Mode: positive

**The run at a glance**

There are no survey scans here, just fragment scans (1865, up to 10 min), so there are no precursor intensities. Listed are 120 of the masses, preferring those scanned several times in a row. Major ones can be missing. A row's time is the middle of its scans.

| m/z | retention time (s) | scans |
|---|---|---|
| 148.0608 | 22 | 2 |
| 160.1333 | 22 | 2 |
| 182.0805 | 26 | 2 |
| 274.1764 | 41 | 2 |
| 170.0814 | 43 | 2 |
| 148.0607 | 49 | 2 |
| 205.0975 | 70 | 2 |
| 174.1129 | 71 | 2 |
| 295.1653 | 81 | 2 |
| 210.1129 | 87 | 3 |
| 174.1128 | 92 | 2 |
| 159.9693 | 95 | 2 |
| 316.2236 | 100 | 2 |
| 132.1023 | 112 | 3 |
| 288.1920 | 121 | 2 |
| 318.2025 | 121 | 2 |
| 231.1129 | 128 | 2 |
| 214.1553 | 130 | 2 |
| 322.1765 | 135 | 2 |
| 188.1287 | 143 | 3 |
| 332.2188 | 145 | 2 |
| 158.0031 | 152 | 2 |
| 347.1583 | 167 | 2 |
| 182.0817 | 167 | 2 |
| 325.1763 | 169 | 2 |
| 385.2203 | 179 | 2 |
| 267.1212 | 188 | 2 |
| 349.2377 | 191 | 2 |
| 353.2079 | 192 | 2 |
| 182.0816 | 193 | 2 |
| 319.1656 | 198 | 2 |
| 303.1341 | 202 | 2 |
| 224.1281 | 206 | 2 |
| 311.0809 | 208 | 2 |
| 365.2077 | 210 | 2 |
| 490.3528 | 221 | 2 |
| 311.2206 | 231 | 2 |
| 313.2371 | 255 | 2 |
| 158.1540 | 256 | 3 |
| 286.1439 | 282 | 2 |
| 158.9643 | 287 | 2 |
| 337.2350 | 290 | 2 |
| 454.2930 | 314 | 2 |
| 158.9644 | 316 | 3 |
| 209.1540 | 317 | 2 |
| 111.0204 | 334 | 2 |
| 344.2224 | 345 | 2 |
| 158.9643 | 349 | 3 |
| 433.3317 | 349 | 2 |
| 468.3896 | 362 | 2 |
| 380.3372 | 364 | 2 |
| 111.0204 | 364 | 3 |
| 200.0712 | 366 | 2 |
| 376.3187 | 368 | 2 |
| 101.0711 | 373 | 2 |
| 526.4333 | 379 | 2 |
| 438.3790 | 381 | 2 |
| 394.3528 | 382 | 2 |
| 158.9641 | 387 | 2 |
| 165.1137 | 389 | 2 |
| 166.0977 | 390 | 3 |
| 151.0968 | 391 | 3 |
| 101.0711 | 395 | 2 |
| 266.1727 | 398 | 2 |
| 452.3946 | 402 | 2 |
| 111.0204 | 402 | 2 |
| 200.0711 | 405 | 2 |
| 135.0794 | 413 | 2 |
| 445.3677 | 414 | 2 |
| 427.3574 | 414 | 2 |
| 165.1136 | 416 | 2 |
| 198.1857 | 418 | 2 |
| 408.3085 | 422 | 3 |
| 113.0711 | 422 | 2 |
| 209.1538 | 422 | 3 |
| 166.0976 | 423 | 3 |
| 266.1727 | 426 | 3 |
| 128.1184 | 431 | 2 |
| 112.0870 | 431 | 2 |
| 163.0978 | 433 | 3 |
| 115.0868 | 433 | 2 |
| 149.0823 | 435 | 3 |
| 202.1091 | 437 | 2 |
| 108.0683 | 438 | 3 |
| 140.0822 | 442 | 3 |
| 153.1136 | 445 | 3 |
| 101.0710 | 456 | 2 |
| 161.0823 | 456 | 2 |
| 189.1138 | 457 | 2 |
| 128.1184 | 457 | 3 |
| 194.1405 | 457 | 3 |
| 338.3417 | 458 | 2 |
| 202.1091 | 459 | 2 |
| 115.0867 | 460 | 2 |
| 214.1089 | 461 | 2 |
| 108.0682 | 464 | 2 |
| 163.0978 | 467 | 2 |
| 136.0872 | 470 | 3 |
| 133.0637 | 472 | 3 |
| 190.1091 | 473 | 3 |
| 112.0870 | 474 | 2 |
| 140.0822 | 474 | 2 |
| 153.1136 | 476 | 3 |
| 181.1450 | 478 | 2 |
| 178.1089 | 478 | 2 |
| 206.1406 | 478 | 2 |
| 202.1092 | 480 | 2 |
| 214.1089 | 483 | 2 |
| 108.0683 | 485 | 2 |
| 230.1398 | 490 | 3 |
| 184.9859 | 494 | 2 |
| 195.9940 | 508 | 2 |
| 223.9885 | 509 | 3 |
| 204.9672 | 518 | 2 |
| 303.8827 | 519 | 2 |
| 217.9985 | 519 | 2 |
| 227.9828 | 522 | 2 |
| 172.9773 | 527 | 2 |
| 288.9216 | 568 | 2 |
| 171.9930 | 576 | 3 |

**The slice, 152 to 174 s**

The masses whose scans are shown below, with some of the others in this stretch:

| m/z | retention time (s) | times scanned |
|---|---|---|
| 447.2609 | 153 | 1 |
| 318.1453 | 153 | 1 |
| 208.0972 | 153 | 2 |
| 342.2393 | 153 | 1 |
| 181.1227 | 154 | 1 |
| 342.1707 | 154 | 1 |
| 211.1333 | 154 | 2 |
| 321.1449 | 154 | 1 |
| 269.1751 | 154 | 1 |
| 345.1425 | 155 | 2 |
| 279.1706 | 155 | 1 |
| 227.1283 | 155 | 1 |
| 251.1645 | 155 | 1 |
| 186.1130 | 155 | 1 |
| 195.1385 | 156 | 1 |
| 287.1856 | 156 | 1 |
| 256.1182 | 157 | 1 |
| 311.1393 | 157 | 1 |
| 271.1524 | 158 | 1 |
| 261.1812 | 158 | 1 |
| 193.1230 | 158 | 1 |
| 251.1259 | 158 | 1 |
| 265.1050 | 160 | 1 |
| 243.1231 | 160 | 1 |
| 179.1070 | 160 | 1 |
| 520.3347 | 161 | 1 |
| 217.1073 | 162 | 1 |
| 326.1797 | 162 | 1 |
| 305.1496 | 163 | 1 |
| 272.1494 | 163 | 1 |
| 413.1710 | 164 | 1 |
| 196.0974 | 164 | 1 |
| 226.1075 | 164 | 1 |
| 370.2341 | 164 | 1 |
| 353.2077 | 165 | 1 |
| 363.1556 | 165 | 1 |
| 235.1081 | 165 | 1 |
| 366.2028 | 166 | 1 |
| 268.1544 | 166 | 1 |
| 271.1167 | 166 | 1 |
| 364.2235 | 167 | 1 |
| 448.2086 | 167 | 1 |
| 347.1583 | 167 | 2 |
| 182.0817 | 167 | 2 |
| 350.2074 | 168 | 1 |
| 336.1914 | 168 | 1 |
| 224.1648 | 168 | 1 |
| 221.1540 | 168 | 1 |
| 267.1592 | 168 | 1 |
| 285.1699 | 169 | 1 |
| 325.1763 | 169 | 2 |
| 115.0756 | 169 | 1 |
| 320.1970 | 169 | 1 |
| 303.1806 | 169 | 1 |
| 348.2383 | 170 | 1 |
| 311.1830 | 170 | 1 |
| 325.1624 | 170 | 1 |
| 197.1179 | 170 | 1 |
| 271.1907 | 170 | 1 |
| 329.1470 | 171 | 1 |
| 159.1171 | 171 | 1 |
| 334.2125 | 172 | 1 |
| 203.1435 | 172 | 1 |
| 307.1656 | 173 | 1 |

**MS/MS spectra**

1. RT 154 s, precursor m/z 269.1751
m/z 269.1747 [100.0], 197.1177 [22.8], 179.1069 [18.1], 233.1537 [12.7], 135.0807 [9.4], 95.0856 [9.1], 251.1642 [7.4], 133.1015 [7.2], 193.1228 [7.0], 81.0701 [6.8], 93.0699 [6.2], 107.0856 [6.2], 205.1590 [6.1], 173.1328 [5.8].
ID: The ion is C15H25O4+.

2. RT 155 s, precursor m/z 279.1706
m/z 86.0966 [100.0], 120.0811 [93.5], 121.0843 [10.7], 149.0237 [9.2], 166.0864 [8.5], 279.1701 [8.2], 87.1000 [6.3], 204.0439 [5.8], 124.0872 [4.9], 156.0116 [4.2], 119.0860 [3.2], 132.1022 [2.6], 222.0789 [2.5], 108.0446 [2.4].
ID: Level 3: C15H22N2O3 | [M+H]+ | H-Leu-Phe-OH or isomer | CC(C)CC(N)C(=O)NC(Cc1ccccc1)C(=O)O

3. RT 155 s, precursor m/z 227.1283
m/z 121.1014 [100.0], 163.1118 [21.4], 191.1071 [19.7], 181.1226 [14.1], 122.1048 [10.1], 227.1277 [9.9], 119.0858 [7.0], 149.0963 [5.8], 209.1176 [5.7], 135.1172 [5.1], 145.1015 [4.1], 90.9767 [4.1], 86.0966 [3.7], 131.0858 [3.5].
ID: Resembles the [M+H]+ spectrum of 2-Methyl-3-methoxy-4-phenylbutyric acid (COC(Cc1ccccc1)C(C)C(=O)O, m/z 209.1172); the precursor differs by +H2O. Ion formula C12H19O4+. The formula is firmer than the structure.

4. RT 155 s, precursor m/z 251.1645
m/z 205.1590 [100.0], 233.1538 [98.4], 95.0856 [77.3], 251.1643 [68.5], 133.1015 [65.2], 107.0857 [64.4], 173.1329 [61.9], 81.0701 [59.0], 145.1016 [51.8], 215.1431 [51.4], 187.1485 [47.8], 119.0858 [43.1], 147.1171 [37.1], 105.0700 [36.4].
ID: The ion is C15H23O3+.

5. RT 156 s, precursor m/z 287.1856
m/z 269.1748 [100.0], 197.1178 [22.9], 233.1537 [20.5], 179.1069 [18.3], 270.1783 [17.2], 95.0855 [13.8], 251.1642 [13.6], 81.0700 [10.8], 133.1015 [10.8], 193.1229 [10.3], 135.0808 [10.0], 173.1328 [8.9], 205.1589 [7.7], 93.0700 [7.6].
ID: Likely formula C15H26O5 ([M+H]+, ion C15H27O5+).

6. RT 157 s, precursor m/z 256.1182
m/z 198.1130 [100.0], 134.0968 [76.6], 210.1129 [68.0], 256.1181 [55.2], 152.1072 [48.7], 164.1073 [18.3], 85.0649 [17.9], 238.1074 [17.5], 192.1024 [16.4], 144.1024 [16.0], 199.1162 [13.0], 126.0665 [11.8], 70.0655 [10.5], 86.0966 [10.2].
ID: Likely formula C12H17NO5 ([M+H]+, ion C12H18NO5+).

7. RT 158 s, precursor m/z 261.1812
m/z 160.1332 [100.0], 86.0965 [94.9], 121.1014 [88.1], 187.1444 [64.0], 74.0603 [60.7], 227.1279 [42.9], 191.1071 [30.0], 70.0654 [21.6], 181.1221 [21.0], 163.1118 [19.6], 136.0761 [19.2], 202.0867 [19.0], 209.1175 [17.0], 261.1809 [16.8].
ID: The ion is C12H25N2O4+. Class: Carboxylic acids and derivatives.

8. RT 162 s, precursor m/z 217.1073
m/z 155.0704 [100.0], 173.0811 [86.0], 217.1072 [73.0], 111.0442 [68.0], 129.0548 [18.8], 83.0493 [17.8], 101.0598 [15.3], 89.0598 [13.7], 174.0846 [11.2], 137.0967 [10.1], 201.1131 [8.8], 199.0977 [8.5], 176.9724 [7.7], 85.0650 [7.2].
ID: The ion is C10H17O5+.

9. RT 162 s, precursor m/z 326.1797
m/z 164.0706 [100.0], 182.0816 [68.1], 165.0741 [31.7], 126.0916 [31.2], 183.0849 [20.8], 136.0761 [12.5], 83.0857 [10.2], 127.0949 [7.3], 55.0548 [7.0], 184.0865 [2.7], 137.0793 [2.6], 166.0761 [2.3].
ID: Low-mass fragments fit 136.0761 C8H10NO+, 126.0916 C7H12NO+, 83.0857 C6H11+, 55.0548 C4H7+. Tentative formulas, best first: C17H28NO3S+, score 0.16.

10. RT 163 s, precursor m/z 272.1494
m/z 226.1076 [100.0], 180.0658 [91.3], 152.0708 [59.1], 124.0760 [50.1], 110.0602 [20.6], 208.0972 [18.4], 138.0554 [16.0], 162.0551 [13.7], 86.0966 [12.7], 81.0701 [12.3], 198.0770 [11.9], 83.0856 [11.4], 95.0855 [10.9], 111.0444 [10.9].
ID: Likely formula C13H21NO5 ([M+H]+, ion C13H22NO5+).

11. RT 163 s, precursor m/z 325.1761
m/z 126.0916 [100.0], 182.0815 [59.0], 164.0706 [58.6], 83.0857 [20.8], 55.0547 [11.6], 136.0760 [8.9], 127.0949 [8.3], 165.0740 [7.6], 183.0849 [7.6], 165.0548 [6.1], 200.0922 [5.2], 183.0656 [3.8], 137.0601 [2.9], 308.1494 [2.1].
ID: Ion formula probably C16H25N2O5+.

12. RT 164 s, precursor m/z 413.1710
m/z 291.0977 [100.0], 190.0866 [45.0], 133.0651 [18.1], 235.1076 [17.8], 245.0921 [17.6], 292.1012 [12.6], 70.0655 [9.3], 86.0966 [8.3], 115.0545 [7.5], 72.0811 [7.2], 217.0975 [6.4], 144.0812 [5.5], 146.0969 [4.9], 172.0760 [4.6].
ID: Likely formula C22H24N2O6 ([M+H]+, ion C22H25N2O6+). Class: Carboxylic acids and derivatives.
Ranked candidates for C22H24N2O6 [M+H]+:
  0.19 O=C(O)CN1C(=O)C(NC(CC(O)c2ccccc2)C(=O)O)CCc2ccccc21 (in silico)
  0.81 not listed

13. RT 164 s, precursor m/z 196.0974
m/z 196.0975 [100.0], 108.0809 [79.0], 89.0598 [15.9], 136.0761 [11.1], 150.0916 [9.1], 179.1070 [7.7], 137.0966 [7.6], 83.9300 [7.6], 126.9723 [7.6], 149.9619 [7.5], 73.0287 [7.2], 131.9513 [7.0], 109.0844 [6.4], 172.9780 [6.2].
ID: Precursor loses CH2O2 to 150.0916, C2H4O2 to 136.0761. Ion formula probably C10H14NO3+.
Ranked candidates for C10H13NO3 [M+H]+:
  0.14 3-(5-formyl-2,4-dimethyl-1H-pyrrol-3-yl)propanoic acid, Cc1[nH]c(C=O)c(C)c1CCC(=O)O
  0.86 not listed

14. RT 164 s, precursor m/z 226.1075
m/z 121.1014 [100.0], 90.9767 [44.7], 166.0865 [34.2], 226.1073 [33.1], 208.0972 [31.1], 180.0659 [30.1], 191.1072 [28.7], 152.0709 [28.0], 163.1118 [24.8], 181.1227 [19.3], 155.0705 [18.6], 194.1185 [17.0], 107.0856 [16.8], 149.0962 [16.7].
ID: Precursor loses H2O to 208.0972, C2H6O to 180.0659, C2H4O2 to 166.0865. Ion formula probably C11H16NO4+.

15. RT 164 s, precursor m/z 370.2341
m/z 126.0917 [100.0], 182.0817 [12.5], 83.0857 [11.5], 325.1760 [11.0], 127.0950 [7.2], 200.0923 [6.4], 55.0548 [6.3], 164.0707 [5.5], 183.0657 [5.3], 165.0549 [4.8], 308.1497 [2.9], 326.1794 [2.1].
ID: Precursor loses C2H7N to 325.1760. Ion formula probably C18H32N3O5+. This ion alone may not settle the call.

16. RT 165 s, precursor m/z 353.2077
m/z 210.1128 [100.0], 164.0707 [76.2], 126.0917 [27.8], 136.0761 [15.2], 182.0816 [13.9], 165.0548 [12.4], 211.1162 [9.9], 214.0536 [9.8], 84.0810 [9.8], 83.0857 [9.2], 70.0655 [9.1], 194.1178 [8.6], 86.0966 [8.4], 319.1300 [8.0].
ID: Low-mass fragments fit 136.0761 C8H10NO+, 126.0917 C7H12NO+, 84.0810 C5H10N+, 83.0857 C6H11+, 70.0655 C4H8N+. Tentative formulas, best first: C18H29N2O5+, score 0.78. The first would be C18H28N2O5 as [M+H]+.

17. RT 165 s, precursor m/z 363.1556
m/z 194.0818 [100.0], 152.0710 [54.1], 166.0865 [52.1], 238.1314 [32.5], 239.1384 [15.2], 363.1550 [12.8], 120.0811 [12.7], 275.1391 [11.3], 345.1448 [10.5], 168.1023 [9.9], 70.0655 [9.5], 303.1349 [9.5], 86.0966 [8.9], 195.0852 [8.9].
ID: Likely formula C18H22N2O6 ([M+H]+, ion C18H23N2O6+).

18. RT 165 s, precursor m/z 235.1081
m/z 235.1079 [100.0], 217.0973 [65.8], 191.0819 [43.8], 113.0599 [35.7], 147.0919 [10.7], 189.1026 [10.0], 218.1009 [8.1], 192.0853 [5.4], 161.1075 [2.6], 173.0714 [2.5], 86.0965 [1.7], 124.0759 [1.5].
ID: The ion is C12H15N2O3+.

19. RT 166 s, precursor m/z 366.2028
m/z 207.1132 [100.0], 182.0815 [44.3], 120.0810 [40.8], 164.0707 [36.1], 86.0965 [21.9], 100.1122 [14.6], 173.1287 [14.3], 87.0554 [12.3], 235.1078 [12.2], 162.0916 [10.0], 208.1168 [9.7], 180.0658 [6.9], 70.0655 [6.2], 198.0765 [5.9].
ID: [M+H]+ of C18H27N3O5; a weak lead is Phe-Ser-Leu, CC(C)CC(NC(=O)C(CO)NC(=O)C(N)Cc1ccccc1)C(=O)O or something close to it. Class: Polypeptides.

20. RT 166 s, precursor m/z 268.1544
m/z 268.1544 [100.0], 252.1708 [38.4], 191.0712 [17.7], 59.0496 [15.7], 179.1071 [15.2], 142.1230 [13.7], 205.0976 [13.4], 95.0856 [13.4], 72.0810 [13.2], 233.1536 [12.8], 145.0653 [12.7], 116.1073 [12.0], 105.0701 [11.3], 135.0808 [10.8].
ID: Ion formula probably C14H22NO4+.

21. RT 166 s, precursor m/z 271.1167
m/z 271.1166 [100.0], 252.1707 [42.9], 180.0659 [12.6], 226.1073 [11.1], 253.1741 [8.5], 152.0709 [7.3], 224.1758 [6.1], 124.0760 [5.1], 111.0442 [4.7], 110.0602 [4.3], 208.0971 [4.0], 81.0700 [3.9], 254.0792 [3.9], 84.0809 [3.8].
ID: Low-mass fragments fit 152.0709 C8H10NO2+, 124.0760 C7H10NO+, 111.0442 C6H7O2+, 110.0602 C6H8NO+, 81.0700 C6H9+.

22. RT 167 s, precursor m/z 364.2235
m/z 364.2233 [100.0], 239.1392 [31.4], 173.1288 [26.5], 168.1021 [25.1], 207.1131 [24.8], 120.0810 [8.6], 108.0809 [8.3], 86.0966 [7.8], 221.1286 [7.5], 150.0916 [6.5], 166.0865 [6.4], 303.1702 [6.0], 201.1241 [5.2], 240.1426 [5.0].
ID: Likely formula C19H29N3O4 ([M+H]+, ion C19H30N3O4+). A better scan would help confirm this.

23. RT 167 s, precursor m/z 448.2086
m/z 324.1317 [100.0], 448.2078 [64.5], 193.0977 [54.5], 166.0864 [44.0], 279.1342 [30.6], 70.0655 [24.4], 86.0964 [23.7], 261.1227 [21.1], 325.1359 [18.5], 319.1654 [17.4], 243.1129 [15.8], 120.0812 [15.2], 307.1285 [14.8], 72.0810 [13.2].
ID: Precursor loses C5H7NO3 to 319.1654. Low-mass fragments fit 120.0812 C8H10N+, 86.0964 C5H12N+, 72.0810 C4H10N+, 70.0655 C4H8N+. Tentative formulas, best first: C22H30N3O7+, score 0.85. The first would be C22H29N3O7 as [M+H]+.

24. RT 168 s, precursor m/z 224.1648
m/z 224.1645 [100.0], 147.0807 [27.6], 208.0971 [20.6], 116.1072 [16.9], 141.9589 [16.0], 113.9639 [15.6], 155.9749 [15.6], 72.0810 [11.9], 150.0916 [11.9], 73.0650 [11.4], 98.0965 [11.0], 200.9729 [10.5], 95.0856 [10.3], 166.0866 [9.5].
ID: Tentatively Toliprolol, Cc1cccc(OCC(O)CNC(C)C)c1 (C13H21NO2, [M+H]+). Class: Phenol ethers.
Ranked candidates for C13H21NO2 [M+H]+:
  0.58 Toliprolol, Cc1cccc(OCC(O)CNC(C)C)c1
  0.13 1-(4-methylphenoxy)-3-(propan-2-ylamino)propan-2-ol, Cc1ccc(OCC(O)CNC(C)C)cc1
  0.29 not listed

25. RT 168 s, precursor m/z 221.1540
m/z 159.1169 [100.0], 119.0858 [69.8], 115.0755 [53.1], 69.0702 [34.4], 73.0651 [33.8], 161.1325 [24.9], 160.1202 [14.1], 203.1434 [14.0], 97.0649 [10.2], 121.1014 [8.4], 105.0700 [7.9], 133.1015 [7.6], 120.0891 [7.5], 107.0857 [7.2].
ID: Precursor loses H2O to 203.1434, C2H4O2 to 161.1325. Likely formula C14H20O2 ([M+H]+, ion C14H21O2+).

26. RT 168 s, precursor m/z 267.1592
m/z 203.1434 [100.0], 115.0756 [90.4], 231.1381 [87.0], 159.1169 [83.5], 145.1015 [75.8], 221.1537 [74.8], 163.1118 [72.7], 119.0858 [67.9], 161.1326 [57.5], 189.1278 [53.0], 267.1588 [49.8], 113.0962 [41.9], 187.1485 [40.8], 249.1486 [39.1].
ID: The ion is C15H23O4+.

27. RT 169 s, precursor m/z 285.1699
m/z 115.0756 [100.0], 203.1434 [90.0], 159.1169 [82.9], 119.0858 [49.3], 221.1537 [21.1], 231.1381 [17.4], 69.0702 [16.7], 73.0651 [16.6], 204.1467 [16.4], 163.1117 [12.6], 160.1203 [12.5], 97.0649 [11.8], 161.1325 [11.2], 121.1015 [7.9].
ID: The ion is C15H25O5+.

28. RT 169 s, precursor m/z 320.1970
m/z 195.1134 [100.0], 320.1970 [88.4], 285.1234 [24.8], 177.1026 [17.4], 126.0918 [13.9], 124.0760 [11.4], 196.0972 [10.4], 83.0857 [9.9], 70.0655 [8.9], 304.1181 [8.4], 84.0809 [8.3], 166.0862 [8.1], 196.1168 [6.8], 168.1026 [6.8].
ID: Low-mass fragments fit 126.0918 C7H12NO+, 124.0760 C7H10NO+, 84.0809 C5H10N+, 83.0857 C6H11+, 70.0655 C4H8N+. Tentative formulas, best first: C17H26N3O3+, score 0.40.

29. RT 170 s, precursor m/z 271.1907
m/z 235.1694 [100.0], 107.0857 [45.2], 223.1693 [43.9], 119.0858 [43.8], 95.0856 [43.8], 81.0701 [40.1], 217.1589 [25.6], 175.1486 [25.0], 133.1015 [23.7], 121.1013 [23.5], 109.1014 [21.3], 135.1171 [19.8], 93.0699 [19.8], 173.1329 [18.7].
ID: Precursor loses 2 H2O to 235.1694, 3 H2O to 217.1589. Low-mass fragments fit 121.1013 C9H13+, 109.1014 C8H13+, 107.0857 C8H11+, 95.0856 C7H11+, 81.0701 C6H9+.

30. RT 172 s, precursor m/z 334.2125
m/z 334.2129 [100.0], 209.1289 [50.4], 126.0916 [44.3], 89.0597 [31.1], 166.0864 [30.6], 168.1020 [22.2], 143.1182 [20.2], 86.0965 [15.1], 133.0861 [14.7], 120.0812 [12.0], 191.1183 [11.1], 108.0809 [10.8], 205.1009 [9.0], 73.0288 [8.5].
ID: Low-mass fragments fit 143.1182 C7H15N2O+, 133.0861 C6H13O3+, 126.0916 C7H12NO+, 89.0597 C4H9O2+, 86.0965 C5H12N+.

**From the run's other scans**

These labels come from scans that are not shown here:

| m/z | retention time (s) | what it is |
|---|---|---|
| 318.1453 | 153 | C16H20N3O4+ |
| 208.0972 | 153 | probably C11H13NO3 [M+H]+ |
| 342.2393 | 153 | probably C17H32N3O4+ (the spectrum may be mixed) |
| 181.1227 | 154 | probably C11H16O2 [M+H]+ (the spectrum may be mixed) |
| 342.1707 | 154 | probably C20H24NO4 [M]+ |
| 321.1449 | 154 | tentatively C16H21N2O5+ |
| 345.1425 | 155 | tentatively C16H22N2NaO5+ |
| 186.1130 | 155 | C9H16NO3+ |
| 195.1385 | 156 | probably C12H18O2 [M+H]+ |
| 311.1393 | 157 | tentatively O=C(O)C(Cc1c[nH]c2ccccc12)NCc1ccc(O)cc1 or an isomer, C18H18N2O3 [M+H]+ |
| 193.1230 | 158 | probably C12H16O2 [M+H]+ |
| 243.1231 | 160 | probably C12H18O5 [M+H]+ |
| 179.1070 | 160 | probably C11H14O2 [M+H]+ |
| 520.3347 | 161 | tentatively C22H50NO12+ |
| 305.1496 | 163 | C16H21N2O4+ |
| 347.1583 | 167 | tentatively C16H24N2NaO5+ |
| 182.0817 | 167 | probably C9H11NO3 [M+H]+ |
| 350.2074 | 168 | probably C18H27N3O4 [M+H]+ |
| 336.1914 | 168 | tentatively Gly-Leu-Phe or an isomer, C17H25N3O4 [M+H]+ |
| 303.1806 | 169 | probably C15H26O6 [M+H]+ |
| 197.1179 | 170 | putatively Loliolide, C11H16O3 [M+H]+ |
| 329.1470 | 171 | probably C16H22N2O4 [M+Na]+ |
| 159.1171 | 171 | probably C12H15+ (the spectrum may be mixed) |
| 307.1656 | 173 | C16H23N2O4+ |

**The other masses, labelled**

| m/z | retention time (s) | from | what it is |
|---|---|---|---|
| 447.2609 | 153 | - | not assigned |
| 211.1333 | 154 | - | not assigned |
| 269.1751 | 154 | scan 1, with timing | probably [M+H-H2O]+ of the molecule that gives 287.1856 (C15H26O5) |
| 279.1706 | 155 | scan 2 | tentatively H-Leu-Phe-OH or an isomer, C15H22N2O3 [M+H]+ |
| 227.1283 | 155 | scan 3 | C12H19O4+ |
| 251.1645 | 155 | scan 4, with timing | probably [M+H-2H2O]+ of the molecule that gives 287.1856 (C15H26O5) |
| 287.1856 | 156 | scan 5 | probably C15H26O5 [M+H]+ |
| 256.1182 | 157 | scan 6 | probably C12H17NO5 [M+H]+ |
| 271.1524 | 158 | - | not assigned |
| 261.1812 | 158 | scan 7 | C12H25N2O4+ |
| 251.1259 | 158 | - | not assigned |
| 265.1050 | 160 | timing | probably [M+Na]+ of the molecule that gives 243.1231 (C12H18O5) |
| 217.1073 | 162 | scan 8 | C10H17O5+ |
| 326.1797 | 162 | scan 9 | not assigned |
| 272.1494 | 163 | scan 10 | probably C13H21NO5 [M+H]+ |
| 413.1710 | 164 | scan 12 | probably C22H24N2O6 [M+H]+ |
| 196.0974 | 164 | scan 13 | tentatively C10H14NO3+ |
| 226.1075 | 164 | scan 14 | tentatively C11H16NO4+ |
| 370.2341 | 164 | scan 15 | tentatively C18H32N3O5+ |
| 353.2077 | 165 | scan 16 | not assigned |
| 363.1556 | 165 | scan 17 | probably C18H22N2O6 [M+H]+ |
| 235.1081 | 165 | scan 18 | C12H15N2O3+ |
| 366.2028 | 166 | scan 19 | tentatively Phe-Ser-Leu or an isomer, C18H27N3O5 [M+H]+ |
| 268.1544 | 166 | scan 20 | tentatively C14H22NO4+ |
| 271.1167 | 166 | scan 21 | not assigned |
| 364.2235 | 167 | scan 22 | probably C19H29N3O4 [M+H]+ |
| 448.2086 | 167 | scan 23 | not assigned |
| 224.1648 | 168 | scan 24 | tentatively Toliprolol, C13H21NO2 [M+H]+ |
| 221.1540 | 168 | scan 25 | probably C14H20O2 [M+H]+ |
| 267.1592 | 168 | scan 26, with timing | probably [M+H-2H2O]+ of the molecule that gives 303.1806 (C15H26O6) |
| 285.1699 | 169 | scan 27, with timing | probably [M+H-H2O]+ of the molecule that gives 303.1806 (C15H26O6) |
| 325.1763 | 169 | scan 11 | tentatively C16H25N2O5+ |
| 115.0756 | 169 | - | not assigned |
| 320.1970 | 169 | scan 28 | not assigned |
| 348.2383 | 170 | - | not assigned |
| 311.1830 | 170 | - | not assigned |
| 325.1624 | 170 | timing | probably [M+Na]+ of the molecule that gives 303.1806 (C15H26O6) |
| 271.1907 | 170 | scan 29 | not assigned |
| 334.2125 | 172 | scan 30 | not assigned |
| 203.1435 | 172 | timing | probably [M+H-H2O]+ of the molecule that gives 221.1540 (C14H20O2) |

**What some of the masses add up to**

- At 156 s, 3 masses probably come from one molecule, C15H26O5: 287.1856 [M+H]+, 269.1751 [M+H-H2O]+ and 251.1645 [M+H-2H2O]+.
- At 160 s, 2 masses probably come from one molecule, C12H18O5: 243.1231 [M+H]+ and 265.1050 [M+Na]+.
- At 168 s, 2 masses probably come from one molecule, C14H20O2: 221.1540 [M+H]+ and 203.1435 [M+H-H2O]+.
- At 169 s, 4 masses probably come from one molecule, C15H26O6: 303.1806 [M+H]+, 325.1624 [M+Na]+, 285.1699 [M+H-H2O]+ and 267.1592 [M+H-2H2O]+.